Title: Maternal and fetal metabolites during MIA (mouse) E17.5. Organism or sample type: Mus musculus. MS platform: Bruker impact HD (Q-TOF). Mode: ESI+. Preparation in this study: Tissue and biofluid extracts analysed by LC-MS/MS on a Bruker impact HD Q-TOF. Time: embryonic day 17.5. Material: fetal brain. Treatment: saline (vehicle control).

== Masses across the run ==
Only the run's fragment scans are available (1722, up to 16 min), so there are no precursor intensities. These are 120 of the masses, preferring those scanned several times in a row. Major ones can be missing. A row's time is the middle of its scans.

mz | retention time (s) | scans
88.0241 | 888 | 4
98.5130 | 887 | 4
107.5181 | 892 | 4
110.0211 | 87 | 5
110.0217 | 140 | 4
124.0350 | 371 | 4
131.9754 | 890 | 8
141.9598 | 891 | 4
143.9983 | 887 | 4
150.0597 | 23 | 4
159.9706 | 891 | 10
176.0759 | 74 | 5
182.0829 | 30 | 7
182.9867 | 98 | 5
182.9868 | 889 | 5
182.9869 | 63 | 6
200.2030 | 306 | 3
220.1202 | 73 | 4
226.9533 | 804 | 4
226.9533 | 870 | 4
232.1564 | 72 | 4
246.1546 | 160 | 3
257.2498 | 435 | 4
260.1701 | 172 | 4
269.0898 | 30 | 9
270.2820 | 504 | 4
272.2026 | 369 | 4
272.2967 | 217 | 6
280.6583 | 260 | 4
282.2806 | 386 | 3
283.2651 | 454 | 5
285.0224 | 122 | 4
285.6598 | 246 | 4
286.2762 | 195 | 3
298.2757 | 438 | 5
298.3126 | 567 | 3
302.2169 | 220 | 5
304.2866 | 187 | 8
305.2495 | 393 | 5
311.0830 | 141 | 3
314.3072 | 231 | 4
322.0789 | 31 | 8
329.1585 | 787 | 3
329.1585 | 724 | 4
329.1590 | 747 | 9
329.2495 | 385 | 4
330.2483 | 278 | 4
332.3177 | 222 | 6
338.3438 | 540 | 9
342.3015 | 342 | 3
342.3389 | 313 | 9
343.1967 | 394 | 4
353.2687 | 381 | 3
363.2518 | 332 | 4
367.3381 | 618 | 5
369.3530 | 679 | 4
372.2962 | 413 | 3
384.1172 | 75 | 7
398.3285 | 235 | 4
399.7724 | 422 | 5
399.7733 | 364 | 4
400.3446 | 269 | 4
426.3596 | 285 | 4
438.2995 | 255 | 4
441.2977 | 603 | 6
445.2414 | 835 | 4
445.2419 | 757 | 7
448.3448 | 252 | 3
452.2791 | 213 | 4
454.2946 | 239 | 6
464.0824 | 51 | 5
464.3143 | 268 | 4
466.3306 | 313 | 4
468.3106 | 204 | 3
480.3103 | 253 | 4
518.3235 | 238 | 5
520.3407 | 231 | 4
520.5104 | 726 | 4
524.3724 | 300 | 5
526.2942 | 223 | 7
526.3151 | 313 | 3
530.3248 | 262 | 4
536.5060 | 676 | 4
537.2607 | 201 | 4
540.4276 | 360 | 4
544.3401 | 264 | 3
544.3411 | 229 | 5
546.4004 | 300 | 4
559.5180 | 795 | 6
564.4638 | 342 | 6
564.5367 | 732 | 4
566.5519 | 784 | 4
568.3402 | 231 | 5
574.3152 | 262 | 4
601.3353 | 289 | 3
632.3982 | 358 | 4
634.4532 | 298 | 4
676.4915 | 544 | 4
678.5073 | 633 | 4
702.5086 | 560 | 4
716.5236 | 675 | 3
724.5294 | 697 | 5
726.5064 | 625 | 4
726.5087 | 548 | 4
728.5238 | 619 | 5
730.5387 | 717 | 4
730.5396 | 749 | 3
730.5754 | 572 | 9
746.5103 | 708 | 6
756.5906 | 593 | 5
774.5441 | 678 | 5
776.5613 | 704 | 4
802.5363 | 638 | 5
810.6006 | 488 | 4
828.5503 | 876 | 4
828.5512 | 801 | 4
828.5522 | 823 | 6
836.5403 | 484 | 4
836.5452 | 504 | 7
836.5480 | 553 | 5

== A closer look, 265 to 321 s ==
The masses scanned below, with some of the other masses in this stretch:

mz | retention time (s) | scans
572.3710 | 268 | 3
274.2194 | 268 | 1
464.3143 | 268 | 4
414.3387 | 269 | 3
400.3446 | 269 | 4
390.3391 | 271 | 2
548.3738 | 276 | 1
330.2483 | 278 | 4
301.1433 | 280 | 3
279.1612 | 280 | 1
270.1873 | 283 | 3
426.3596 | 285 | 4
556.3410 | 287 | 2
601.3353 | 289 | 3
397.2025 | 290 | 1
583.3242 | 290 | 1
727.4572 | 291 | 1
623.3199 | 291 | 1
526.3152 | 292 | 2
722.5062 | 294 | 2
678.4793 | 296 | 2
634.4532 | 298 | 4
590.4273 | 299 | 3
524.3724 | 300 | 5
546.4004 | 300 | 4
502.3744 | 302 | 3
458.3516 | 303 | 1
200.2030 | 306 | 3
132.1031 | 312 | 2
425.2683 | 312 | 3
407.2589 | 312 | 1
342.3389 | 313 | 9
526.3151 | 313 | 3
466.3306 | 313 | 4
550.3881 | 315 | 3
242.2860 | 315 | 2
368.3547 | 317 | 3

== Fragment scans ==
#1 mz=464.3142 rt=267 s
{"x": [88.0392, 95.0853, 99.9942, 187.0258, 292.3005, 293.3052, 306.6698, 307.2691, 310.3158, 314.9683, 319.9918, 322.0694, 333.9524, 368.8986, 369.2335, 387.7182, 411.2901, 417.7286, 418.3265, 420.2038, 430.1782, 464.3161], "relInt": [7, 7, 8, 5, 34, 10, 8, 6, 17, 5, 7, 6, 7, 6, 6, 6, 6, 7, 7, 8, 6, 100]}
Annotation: Ion formula C23H47NO6P+; adduct and structure open. A better scan would help confirm this.

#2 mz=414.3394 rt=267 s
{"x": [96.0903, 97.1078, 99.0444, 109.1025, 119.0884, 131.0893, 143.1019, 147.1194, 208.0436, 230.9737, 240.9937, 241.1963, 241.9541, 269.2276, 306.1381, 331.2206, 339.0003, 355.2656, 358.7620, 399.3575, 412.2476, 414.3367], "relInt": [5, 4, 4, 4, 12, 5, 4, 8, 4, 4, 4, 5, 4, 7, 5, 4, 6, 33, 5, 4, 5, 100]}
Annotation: Ion formula probably C27H44NO2+.

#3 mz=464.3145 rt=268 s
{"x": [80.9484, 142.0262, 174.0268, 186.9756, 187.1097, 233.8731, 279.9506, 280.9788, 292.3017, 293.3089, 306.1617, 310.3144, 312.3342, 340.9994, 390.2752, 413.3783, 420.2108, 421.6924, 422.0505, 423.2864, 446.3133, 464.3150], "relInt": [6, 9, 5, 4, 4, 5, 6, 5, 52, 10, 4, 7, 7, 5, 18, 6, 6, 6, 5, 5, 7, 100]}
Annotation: Ion formula probably C23H47NO6P+. (p = 0.67).
Peak formulas, by exact mass: 142.0262 C2H9NO4P+; 292.3017 C20H38N+ (loss of C3H9O6P); 310.3144 C20H40NO+ (loss of C3H7O5P); 423.2864 C21H44O6P+ (loss of C2H3N); 464.3150 precursor

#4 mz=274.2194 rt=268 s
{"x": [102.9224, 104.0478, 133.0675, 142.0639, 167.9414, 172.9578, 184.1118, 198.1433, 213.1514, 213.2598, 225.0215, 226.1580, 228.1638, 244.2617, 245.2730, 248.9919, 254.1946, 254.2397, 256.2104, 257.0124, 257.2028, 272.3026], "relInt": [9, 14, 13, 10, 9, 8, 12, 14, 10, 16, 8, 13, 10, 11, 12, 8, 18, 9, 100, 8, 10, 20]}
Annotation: Ion formula probably C18H28NO+. A better scan would help confirm this. (p = 0.89).
Peak formulas, by exact mass: 133.0675 C9H9O+ (loss of C9H19N); 256.2104 C18H26N+ (loss of H2O)

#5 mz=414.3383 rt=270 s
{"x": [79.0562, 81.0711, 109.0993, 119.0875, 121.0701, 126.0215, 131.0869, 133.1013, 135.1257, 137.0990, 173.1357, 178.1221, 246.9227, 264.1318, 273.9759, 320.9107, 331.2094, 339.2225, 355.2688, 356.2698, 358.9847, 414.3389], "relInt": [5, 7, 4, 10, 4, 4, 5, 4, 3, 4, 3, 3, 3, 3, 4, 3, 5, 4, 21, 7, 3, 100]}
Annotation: Ion formula probably C27H44NO2+.

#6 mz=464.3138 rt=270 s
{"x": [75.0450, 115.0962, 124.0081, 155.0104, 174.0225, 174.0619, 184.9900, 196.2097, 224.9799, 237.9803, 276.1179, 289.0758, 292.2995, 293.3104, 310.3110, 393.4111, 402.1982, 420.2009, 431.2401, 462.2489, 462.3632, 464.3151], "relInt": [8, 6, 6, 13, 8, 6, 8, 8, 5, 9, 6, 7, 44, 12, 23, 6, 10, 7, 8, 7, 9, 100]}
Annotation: A weak lead: LPE O-18:2, C23H46NO6P, [M+H]+. A better scan would help confirm this. (p = 0.54).
Peak formulas, by exact mass: 75.0450 C3H7O2+; 155.0104 C3H8O5P+; 196.2097 C13H26N+; 292.2995 C20H38N+ (loss of C3H9O6P); 310.3110 C20H40NO+ (loss of C3H7O5P); 464.3151 precursor

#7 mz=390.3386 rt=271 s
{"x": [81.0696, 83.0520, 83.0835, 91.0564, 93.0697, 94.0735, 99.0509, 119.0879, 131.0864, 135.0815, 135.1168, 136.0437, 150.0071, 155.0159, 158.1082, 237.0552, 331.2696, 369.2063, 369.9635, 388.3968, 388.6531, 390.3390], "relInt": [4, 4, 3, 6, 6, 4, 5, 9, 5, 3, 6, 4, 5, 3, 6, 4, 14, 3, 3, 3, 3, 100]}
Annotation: Ion formula probably C25H44NO2+.

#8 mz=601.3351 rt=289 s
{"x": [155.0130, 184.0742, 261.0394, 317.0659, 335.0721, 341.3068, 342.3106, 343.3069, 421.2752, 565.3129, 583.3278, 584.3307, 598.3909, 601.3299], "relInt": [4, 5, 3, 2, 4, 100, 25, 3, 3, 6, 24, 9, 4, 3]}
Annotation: [M+H]+ of LPI 18:0, C27H53O12P. (p = 0.94).
Peak formulas, by exact mass: 341.3068 C21H41O3+; 565.3129 C27H50O10P+ (loss of 2 H2O); 583.3278 C27H52O11P+ (loss of H2O)

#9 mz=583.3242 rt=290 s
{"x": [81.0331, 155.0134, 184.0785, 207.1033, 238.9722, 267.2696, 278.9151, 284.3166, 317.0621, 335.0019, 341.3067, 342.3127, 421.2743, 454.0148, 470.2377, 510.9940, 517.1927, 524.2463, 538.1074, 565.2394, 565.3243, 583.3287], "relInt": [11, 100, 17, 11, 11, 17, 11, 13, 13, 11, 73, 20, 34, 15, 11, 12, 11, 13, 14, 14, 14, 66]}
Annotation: Appears at about the same time as scan 8, and the two masses fit one molecule, C27H53O12P, as [M+H]+ there and [M+H-H2O]+ here. A weak lead: LPI 18:0, C27H53O12P, [M+H-H2O]+. Another ion of the same compound would help confirm this. (p = 0.55).
Peak formulas, by exact mass: 81.0331 C5H5O+; 207.1033 C12H15O3+; 267.2696 C18H35O+; 341.3067 C21H41O3+; 421.2743 C21H42O6P+ (loss of C6H10O5); 565.3243 C27H50O10P+ (loss of H2O); 583.3287 precursor

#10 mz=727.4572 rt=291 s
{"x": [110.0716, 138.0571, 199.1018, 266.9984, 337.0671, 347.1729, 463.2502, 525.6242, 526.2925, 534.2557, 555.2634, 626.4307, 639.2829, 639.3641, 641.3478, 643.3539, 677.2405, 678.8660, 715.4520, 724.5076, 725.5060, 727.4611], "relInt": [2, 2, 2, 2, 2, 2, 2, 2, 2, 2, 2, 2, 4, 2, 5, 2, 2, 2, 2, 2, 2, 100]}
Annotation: Ion formula probably C37H68NaO12+. Another ion of the same compound would help confirm this.

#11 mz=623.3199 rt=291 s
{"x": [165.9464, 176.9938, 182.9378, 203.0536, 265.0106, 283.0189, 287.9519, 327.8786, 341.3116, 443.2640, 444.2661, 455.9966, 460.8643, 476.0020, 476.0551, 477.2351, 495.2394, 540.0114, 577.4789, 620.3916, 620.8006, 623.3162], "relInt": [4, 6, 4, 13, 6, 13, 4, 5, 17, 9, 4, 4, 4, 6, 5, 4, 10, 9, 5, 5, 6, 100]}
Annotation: Elutes with scan 8, and the two masses fit one molecule, C27H53O12P, as [M+H]+ there and [M+Na]+ here. That would make the ion C27H53NaO12P+.

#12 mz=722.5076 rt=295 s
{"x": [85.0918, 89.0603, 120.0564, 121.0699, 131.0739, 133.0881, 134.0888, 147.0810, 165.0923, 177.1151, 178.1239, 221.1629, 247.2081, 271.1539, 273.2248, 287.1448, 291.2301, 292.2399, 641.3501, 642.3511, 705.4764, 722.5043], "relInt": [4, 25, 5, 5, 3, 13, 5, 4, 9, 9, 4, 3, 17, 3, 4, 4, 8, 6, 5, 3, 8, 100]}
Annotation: [M+NH4]+ of C37H68O12, probably CCCCCCCCCc1ccc(OCCOCCOCCOCCOCCOCCOCCOCCOCCOCCOCCO)cc1. (p = 0.71). Class: Phenol ethers.
Structure candidates for C37H68O12 [M+NH4]+, most likely first: 71% CCCCCCCCCc1ccc(OCCOCCOCCOCCOCCOCCOCCOCCOCCOCCOCCO)cc1; 29% not listed
Peak formulas, by exact mass: 89.0603 C4H9O2+ from *CCOCCO; 133.0881 C6H13O3+ from *CCOCCOCCO; 147.0810 C10H11O+; 165.0923 C10H13O2+; 177.1151 C8H17O4+ from *CCOCCOCCOCCO; 178.1239 C11H16NO+; 247.2081 C17H27O+ from *CCOc1ccc(CCCCCCCCC)cc1; 271.1539 C14H23O5+; 273.2248 C19H29O+; 287.1448 C21H19O+; 722.5043 precursor

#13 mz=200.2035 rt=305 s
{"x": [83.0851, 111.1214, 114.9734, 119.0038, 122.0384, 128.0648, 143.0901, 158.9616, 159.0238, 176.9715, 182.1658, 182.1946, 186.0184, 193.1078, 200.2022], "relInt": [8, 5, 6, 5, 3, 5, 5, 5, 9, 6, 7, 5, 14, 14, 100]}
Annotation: Ion formula probably C12H26NO+. A better scan would help confirm this.

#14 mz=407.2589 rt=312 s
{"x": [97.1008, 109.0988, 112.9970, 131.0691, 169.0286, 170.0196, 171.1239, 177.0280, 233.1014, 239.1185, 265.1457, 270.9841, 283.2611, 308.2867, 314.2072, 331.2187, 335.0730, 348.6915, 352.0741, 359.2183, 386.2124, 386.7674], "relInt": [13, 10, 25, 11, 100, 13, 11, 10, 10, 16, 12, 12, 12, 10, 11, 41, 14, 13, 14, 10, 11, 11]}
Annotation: Ion formula probably C20H40O6P+. Another ion of the same compound would help confirm this. Much of the strong signal is not assigned to this ion.

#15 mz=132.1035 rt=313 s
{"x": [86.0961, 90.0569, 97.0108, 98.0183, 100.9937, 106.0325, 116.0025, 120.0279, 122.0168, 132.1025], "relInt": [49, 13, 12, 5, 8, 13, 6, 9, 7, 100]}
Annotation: Ion formula probably C6H14NO2+. (p = 0.66). Class: Carboxylic acids and derivatives.
Structure candidates for C6H13NO2 [M+H]+, most likely first: 38% Leucine, CC(C)CC(N)C(=O)O; 62% not listed
Peak formulas, by exact mass: 86.0961 C5H12N+ (loss of CH2O2); 90.0569 C3H8NO2+ (loss of C3H6); 132.1025 precursor

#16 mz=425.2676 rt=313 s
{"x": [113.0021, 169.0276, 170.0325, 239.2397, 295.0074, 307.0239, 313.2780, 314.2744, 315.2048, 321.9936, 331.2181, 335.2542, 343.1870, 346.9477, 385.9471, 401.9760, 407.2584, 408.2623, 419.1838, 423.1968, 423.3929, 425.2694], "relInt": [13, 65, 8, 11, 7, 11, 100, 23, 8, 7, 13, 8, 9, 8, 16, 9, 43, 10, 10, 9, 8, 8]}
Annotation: [M+H]+ of C20H41O7P; probably CCCCCCCCCCCCCCCC(=O)OCC(O)COP(=O)(O)OC or a near isomer. (p = 0.71). Class: Glycerophospholipids.
Peak formulas, by exact mass: 113.0021 CH6O4P+; 169.0276 C4H10O5P+; 239.2397 C16H31O+ (loss of C4H11O6P); 313.2780 C19H37O3+ (loss of CH5O4P); 407.2584 C20H40O6P+ (loss of H2O); 425.2694 precursor

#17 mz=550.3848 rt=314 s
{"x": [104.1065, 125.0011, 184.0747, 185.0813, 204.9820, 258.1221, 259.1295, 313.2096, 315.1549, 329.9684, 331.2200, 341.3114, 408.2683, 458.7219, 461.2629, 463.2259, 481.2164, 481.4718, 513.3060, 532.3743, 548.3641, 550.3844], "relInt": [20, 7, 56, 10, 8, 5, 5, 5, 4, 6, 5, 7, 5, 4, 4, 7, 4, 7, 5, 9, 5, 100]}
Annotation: Losses from the precursor: H2O to 532.3743. Small ions: 104.1065 C5H14NO+. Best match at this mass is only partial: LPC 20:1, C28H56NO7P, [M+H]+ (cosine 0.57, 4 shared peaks).

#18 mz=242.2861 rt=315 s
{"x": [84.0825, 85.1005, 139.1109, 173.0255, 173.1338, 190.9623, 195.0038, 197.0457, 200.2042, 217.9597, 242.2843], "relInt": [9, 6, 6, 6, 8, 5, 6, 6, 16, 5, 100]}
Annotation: Ion formula probably C16H36N+. A better scan would help confirm this.

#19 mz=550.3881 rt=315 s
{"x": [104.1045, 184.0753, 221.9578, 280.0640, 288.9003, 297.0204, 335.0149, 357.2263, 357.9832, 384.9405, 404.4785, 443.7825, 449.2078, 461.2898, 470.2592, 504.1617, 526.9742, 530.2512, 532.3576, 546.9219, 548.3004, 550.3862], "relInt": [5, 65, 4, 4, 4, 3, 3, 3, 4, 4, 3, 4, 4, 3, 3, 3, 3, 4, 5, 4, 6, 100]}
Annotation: C28H57NO7P+; most likely C28H56NO7P as [M+H]+. No structure assigned. (p = 0.89). Class: Glycerophospholipids.
Peak formulas, by exact mass: 184.0753 C5H15NO4P+; 550.3862 precursor

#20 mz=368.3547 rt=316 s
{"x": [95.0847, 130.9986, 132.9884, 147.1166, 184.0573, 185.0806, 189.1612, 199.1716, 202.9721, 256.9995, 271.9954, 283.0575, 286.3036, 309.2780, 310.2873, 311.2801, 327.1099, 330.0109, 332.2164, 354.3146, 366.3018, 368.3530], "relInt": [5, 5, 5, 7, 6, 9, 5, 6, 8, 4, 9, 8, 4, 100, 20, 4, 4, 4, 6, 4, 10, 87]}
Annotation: Ion formula probably C23H46NO2+.

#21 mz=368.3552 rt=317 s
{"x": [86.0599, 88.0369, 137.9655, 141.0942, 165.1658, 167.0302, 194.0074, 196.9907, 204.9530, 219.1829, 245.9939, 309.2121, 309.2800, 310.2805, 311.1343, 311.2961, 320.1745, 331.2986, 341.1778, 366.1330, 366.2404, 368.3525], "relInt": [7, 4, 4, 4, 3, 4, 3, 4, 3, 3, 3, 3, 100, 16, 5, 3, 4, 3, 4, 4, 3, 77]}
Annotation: Ion formula probably C23H46NO2+. A better scan would help confirm this. (p = 0.83).
Peak formulas, by exact mass: 86.0599 C4H8NO+; 309.2800 C20H37O2+ (loss of C3H9N); 368.3525 precursor

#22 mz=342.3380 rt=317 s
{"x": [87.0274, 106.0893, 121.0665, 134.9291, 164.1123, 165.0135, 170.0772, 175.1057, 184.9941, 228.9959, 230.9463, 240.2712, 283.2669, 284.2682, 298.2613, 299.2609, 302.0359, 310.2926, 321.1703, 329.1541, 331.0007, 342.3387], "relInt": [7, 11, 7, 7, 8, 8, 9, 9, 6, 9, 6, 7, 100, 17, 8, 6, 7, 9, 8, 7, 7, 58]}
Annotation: Ion formula probably C21H44NO2+. (p = 0.79).
Peak formulas, by exact mass: 240.2712 C16H34N+ (loss of C5H10O2); 283.2669 C18H35O2+ (loss of C3H9N); 342.3387 precursor

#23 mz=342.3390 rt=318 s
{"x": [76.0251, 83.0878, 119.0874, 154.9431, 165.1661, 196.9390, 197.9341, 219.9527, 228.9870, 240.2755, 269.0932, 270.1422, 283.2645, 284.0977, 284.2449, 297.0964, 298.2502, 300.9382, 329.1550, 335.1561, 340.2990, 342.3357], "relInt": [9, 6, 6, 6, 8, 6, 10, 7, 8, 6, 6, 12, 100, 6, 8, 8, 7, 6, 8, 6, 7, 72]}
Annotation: Losses from the precursor: C3H9N to 283.2645. Small ions: 119.0874 C9H11+, 83.0878 C6H11+.

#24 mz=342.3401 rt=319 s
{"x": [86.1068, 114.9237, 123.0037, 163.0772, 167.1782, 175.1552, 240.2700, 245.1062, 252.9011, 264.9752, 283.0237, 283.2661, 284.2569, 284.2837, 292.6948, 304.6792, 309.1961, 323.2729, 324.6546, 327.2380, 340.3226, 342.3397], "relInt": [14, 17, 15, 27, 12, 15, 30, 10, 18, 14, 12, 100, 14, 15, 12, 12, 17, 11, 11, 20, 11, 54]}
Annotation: Ion formula probably C21H44NO2+. A better scan would help confirm this.

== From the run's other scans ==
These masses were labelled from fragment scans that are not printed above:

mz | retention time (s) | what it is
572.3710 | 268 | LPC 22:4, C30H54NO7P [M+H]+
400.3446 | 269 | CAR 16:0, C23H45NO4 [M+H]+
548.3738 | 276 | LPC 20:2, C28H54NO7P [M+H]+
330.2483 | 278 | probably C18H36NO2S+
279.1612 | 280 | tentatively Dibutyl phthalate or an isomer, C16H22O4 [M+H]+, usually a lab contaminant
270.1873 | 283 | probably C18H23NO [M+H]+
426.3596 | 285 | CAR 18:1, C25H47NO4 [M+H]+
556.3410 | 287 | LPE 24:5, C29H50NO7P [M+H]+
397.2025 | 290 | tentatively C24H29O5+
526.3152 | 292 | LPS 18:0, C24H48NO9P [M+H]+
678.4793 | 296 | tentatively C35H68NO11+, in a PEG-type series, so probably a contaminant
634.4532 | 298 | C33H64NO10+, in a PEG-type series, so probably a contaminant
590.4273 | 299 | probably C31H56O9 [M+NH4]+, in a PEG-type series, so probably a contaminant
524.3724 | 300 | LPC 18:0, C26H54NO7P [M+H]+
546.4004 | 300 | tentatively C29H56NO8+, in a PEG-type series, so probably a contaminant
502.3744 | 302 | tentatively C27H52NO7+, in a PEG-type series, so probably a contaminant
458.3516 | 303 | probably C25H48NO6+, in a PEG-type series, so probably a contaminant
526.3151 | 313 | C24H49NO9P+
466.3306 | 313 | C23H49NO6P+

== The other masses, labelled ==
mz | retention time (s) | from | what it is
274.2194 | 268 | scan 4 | tentatively C18H28NO+
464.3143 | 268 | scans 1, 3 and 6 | tentatively LPE O-18:2, C23H46NO6P [M+H]+
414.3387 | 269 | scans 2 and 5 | tentatively C27H44NO2+
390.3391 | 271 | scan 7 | tentatively C25H44NO2+
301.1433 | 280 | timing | probably [M+Na]+ of the molecule that gives 279.1612 (tentatively Dibutyl phthalate or an isomer), usually a lab contaminant
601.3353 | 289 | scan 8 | LPI 18:0, C27H53O12P [M+H]+
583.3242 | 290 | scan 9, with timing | probably [M+H-H2O]+ of the molecule that gives 601.3353 (LPI 18:0)
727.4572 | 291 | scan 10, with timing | probably [M+Na]+ of the molecule that gives 722.5062 (C37H68O12), usually a lab contaminant
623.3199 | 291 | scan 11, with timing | probably [M+Na]+ of the molecule that gives 601.3353 (LPI 18:0)
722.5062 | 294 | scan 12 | likely CCCCCCCCCc1ccc(OCCOCCOCCOCCOCCOCCOCCOCCOCCOCCOCCO)cc1, C37H68O12 [M+NH4]+, usually a lab contaminant
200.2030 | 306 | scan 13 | tentatively C12H26NO+
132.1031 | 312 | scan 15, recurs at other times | tentatively C6H14NO2+ (perhaps background, or a peak's tail)
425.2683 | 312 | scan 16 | likely CCCCCCCCCCCCCCCC(=O)OCC(O)COP(=O)(O)OC or an isomer, C20H41O7P [M+H]+
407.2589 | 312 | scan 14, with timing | probably [M+H-H2O]+ of the molecule that gives 425.2683 (likely CCCCCCCCCCCCCCCC(=O)OCC(O)COP(=O)(O)OC or an isomer)
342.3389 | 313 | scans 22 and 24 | tentatively C21H44NO2+
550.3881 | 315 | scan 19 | probably C28H56NO7P [M+H]+
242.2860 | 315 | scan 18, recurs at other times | tentatively C16H36N+ (perhaps background, or a peak's tail)
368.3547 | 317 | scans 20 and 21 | tentatively C23H46NO2+

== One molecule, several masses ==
- At 280 s, 2 masses probably come from one molecule, tentatively Dibutyl phthalate or an isomer (C16H22O4), usually a lab contaminant: 279.1612 [M+H]+ and 301.1433 [M+Na]+.
- At 289 s, 3 masses probably come from one molecule, LPI 18:0 (C27H53O12P): 601.3353 [M+H]+, 623.3199 [M+Na]+ and 583.3242 [M+H-H2O]+.
- At 294 s, 2 masses probably come from one molecule, likely CCCCCCCCCc1ccc(OCCOCCOCCOCCOCCOCCOCCOCCOCCOCCOCCO)cc1 (C37H68O12), usually a lab contaminant: 722.5062 [M+NH4]+ and 727.4572 [M+Na]+.
- At 312 s, 2 masses probably come from one molecule, likely CCCCCCCCCCCCCCCC(=O)OCC(O)COP(=O)(O)OC or an isomer (C20H41O7P): 425.2683 [M+H]+ and 407.2589 [M+H-H2O]+.